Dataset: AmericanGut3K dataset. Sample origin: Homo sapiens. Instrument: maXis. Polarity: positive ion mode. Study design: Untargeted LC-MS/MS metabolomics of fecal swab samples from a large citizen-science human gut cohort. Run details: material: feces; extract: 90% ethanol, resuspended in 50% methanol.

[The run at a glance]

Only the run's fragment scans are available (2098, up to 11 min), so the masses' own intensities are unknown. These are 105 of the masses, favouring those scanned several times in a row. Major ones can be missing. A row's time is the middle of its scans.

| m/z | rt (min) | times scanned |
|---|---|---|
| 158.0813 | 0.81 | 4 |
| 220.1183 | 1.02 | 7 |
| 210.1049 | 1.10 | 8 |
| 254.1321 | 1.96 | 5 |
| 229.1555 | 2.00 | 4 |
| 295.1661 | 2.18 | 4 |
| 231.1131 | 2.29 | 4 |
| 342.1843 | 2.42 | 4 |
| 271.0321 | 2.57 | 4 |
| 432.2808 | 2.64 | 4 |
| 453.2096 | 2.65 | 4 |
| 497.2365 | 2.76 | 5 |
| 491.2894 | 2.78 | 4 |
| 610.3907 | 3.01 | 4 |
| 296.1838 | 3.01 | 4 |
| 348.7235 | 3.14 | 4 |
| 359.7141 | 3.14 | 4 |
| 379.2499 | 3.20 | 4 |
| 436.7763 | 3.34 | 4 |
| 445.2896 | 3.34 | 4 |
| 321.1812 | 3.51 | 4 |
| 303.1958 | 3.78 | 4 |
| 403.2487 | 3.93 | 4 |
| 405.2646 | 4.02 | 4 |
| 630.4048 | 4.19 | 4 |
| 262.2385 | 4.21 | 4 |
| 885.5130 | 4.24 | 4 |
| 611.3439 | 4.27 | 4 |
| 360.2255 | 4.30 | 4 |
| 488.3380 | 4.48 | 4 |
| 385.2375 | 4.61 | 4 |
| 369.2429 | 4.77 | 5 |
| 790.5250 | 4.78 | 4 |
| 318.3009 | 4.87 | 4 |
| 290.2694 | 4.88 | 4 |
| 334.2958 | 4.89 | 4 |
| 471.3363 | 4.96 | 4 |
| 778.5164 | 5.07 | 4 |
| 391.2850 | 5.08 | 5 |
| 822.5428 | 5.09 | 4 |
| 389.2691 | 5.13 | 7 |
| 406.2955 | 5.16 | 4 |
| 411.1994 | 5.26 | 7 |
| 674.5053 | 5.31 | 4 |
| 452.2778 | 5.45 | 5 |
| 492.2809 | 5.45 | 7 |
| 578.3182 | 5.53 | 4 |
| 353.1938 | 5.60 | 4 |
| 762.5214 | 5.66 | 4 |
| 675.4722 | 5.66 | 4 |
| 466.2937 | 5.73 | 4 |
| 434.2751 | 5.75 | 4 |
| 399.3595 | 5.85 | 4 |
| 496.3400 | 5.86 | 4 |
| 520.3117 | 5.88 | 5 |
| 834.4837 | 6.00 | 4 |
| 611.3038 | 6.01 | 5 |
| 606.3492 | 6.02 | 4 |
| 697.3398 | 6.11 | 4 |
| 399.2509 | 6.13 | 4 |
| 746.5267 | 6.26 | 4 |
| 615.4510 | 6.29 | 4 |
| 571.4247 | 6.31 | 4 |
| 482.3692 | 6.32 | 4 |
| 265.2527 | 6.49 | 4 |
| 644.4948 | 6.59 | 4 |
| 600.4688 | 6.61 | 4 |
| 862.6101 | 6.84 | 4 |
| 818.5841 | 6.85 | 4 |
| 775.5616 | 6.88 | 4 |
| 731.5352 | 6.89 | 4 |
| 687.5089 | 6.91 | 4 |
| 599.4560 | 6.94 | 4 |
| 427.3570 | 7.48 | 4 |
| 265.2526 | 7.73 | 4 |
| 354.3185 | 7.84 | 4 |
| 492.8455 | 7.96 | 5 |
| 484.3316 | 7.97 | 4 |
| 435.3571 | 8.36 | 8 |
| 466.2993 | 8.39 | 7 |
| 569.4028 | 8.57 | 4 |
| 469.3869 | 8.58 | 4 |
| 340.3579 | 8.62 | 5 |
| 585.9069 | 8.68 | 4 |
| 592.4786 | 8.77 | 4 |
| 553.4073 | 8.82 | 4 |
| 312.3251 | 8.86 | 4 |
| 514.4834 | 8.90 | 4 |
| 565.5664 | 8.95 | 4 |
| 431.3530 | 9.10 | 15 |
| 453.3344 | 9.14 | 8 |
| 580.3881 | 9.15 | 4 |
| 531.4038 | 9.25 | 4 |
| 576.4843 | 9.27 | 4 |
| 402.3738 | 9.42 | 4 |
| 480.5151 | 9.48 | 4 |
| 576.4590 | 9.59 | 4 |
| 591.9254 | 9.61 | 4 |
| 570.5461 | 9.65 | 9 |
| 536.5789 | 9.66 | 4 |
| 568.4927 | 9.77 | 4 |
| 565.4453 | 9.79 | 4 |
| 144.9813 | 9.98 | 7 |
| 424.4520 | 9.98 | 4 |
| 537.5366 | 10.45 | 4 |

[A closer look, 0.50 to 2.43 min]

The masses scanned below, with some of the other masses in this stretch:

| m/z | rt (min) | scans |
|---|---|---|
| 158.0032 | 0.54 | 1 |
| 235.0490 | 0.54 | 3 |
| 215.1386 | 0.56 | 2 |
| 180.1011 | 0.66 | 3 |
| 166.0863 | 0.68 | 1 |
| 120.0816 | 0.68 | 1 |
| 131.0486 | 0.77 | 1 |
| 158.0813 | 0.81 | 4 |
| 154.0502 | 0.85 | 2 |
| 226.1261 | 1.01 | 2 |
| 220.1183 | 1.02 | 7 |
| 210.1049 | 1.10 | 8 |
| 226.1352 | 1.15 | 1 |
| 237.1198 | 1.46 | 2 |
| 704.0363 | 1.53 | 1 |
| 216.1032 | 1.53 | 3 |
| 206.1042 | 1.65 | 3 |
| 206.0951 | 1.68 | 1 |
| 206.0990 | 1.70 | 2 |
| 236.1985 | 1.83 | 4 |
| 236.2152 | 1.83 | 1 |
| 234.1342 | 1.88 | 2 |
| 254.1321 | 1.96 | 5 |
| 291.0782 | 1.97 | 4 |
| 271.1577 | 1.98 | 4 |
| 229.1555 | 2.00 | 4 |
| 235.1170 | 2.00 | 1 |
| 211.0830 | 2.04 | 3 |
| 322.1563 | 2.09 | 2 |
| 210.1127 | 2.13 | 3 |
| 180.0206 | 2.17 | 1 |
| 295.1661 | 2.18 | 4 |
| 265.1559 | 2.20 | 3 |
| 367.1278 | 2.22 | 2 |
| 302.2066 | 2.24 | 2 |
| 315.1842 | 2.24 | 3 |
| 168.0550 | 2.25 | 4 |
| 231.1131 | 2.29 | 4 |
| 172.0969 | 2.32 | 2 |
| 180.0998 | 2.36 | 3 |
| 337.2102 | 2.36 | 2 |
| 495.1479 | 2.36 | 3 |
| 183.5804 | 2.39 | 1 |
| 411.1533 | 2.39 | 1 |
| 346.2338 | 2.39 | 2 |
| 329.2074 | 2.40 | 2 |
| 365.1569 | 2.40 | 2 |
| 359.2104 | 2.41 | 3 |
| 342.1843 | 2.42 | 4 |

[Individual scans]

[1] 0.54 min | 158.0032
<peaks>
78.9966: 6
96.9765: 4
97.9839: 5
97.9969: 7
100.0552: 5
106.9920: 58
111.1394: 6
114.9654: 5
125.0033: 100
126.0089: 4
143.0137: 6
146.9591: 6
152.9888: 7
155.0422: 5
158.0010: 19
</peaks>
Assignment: Likely inorganic or metal-containing ion. This scan alone may not settle the call. (p = 0.71)

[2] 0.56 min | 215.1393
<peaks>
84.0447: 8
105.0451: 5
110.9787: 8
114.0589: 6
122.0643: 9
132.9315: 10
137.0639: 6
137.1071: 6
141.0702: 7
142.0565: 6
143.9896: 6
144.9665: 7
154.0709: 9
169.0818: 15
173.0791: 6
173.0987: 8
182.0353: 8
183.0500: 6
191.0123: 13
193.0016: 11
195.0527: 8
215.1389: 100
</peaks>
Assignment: The ion is C10H19N2O3+. This scan alone may not settle the call.

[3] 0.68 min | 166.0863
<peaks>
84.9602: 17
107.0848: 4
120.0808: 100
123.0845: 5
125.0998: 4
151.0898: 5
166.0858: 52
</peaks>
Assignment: The ion is C9H12NO2+. (p = 1.00).
Peaks: 107.0848 C8H11+ loss of CHNO2; 120.0808 C8H10N+ loss of CH2O2; 166.0858 C9H12NO2+ (precursor)
Chance of each structure for C9H8O2 [M+NH4]+: Cinnamic acid, O=C(O)C=Cc1ccccc1, p=0.25; not listed, p=0.75

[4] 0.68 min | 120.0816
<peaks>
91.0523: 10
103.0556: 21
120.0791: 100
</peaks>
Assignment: Best ion formula, uncertain: C8H10N+. This scan alone may not settle the call.

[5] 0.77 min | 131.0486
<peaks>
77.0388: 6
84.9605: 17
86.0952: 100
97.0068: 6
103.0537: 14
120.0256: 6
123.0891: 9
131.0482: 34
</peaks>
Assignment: Neutral losses: CO to 103.0537. Small ions: 103.0537 C8H7+, 77.0388 C6H5+.

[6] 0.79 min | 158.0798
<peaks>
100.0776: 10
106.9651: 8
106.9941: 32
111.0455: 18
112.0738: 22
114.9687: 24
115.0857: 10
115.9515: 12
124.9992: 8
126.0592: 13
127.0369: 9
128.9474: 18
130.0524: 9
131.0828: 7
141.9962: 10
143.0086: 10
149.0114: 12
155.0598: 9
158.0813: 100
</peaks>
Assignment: Neutral losses: CH5N to 127.0369, CH2O2 to 112.0738.

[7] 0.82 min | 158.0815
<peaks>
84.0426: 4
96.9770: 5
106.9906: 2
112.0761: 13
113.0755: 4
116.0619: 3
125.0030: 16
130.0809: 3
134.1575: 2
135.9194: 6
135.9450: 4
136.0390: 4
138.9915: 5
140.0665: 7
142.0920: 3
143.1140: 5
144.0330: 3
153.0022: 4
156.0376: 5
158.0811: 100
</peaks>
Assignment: C7H12NO3+; most likely C7H11NO3 as [M+H]+. No structure assigned.

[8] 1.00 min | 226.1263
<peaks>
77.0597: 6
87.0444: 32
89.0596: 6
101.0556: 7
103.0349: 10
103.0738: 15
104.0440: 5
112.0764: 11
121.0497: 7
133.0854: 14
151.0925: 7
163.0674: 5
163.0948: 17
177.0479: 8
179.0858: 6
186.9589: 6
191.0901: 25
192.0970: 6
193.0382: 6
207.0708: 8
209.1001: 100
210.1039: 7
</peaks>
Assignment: Neutral losses: NH3 to 209.1001, H2O + NH3 to 191.0901. Small ions: 112.0764 C6H10NO+.

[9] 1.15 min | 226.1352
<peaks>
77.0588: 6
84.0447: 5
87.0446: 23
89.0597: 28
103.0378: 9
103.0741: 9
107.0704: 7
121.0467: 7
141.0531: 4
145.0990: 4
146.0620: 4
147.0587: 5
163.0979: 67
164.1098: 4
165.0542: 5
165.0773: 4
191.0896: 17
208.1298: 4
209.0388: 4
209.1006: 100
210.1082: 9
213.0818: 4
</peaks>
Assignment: No confident match or formula.

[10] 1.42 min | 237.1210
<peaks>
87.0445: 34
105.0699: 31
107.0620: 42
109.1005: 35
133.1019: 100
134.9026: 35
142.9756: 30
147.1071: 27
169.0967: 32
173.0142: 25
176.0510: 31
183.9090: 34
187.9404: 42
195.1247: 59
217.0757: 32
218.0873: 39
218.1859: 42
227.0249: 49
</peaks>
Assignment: Best ion formula, uncertain: C10H18N2NaO3+. Another ion of the same compound would help confirm this.

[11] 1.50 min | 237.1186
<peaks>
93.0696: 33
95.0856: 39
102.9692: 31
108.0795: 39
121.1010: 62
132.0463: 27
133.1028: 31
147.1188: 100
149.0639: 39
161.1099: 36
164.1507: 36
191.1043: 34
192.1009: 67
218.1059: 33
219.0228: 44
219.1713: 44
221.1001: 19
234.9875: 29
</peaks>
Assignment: Not annotated.

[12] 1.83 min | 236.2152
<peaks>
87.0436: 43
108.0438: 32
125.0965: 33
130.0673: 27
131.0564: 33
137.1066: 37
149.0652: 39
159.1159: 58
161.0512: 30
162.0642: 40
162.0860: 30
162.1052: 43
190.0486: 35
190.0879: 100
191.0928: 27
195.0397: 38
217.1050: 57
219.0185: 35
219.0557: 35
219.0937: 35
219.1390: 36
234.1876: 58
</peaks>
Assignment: No confident match or formula.

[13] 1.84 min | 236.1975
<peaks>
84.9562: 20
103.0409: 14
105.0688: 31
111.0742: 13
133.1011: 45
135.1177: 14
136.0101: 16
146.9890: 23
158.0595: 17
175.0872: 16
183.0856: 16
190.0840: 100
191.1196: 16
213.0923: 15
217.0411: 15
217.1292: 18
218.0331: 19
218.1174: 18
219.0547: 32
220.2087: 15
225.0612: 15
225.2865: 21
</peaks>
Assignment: Unknown.

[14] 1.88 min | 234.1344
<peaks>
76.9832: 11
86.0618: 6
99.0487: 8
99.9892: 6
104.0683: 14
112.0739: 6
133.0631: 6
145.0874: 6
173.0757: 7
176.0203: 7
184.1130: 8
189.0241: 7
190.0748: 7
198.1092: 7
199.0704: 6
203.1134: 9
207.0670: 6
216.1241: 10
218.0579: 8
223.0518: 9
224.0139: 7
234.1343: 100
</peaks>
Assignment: Best ion formula, uncertain: C10H20NO5+. This scan alone may not settle the call.

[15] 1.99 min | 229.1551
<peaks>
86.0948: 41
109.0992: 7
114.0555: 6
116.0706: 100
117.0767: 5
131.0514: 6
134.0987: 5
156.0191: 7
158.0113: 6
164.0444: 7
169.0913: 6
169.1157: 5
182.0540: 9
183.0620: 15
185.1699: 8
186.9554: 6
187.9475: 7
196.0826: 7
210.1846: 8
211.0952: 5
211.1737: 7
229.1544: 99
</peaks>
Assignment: C11H21N2O3+; most likely C11H20N2O3 as [M+H]+. No structure assigned. (p = 0.94). Likely class: Carboxylic acids and derivatives.
Peaks: 114.0555 C5H8NO2+ loss of C6H13NO; 116.0706 C5H10NO2+ loss of C6H11NO; 229.1544 C11H21N2O3+ (precursor)
Chance of each structure for C11H20N2O3 [M+H]+: H-Ile-Pro-OH, CCC(C)C(N)C(=O)N1CCCC1C(=O)O, p=0.14; Leucylproline, CC(C)CC(N)C(=O)N1CCCC1C(=O)O, p=0.08; not listed, p=0.78

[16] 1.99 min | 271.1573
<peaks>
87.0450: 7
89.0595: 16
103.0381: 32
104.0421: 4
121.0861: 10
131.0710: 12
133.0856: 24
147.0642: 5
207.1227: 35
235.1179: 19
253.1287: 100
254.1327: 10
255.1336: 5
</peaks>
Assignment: Small ions: 121.0861 C5H13O3+.

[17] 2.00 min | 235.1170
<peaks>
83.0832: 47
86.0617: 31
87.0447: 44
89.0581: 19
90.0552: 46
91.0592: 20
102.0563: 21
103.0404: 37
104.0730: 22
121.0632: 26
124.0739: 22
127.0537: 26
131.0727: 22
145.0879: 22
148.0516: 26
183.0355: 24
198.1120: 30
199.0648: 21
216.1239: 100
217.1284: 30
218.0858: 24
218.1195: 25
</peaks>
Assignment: Best ion formula, uncertain: C10H19O6+. The call may need more than this one scan.

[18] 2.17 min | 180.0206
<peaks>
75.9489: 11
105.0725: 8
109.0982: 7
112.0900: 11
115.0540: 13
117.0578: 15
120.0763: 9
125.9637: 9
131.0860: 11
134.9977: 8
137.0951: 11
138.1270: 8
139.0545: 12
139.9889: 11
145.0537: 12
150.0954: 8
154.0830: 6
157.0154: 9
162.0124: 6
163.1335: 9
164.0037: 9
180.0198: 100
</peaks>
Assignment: C9H7ClNO+; most likely C9H6ClNO as [M+H]+. No structure assigned.

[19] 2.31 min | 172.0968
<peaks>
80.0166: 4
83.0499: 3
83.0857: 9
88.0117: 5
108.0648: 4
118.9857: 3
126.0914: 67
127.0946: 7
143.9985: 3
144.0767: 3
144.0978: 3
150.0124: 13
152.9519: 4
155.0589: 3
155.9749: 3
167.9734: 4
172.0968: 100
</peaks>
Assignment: C8H14NO3+; most likely C8H13NO3 as [M+H]+. No structure assigned. (p = 0.90). Likely class: Carboxylic acids and derivatives. This scan alone may not settle the call.
Peaks: 83.0499 C5H7O+ loss of C3H7NO2; 83.0857 C6H11+ loss of C2H3NO3; 108.0648 C3H10NO3+ loss of C5H4; 126.0914 C7H12NO+ loss of CH2O2; 172.0968 C8H14NO3+ (precursor)

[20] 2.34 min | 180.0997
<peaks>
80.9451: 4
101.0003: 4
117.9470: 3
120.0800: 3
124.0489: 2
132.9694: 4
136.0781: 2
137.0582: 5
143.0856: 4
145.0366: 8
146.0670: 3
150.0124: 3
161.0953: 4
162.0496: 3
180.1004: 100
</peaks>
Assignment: Best ion formula, uncertain: C8H15NNaO2+. This scan alone may not settle the call.

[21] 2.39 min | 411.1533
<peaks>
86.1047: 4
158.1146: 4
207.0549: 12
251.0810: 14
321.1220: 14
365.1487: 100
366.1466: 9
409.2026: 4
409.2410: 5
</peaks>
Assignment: Best ion formula, uncertain: C22H23N2O6+. This scan alone may not settle the call. (p = 0.63).
Peaks: 207.0549 C13H7N2O+; 251.0810 C15H11N2O2+ loss of C7H12O4; 321.1220 C19H17N2O3+ loss of C3H6O3; 365.1487 C21H21N2O4+ loss of CH2O2
Chance of each structure for C22H22N2O6 [M+H]+: COc1cccc(C2NC(Cc3ccccc3)(C(=O)O)C3C(=O)N(C)C(=O)C23)c1O, p=0.10; CCC1(C(=O)O)NC(c2cccc(OC)c2O)C2C(=O)N(c3ccccc3)C(=O)C21, p=0.09; not listed, p=0.81

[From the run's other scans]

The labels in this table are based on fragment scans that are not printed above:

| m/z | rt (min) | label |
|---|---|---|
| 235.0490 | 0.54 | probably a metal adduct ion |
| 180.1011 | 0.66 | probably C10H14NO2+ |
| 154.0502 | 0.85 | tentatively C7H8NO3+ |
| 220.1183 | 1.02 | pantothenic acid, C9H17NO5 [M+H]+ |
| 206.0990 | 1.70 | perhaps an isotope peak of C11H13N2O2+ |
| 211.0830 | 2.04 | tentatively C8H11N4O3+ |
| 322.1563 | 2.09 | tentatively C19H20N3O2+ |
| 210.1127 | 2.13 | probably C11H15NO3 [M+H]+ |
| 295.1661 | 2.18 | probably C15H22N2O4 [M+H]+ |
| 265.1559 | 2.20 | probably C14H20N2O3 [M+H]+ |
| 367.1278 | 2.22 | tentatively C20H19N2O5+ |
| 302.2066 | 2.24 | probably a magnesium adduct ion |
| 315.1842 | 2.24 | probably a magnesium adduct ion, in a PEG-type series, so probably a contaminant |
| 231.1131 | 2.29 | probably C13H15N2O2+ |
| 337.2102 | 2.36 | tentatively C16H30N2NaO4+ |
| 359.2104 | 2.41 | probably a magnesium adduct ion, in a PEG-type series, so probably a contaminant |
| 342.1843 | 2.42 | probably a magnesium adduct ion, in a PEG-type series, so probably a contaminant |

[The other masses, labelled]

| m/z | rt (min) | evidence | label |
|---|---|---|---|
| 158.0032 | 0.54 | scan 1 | probably an inorganic or metal-containing ion |
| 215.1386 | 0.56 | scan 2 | probably C10H19N2O3+ |
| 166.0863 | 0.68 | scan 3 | C9H12NO2+ |
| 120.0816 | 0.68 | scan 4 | tentatively C8H10N+ |
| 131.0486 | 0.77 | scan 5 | unassigned |
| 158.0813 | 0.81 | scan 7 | probably C7H11NO3 [M+H]+ |
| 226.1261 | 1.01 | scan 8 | unassigned |
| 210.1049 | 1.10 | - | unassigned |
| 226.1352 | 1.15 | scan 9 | unassigned |
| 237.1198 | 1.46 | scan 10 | tentatively C10H18N2NaO3+ |
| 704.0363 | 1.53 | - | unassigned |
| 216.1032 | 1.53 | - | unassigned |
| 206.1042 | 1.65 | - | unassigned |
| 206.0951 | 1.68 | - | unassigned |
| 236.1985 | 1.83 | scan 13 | unassigned |
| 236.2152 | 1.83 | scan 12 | unassigned |
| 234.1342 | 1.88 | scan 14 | tentatively C10H20NO5+ |
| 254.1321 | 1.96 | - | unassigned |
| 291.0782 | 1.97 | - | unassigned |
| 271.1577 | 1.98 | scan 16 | unassigned |
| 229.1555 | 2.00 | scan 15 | probably C11H20N2O3 [M+H]+ |
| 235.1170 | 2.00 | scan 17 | tentatively C10H19O6+ |
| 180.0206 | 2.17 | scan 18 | probably C9H6ClNO [M+H]+ |
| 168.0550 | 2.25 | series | probably an ethoxylated polymer, one of a series with steps of C2H4O |
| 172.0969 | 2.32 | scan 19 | probably C8H13NO3 [M+H]+ |
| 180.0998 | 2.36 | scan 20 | tentatively C8H15NNaO2+ |
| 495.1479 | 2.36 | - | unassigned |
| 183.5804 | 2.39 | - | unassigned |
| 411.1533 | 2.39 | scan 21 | tentatively C22H23N2O6+ |
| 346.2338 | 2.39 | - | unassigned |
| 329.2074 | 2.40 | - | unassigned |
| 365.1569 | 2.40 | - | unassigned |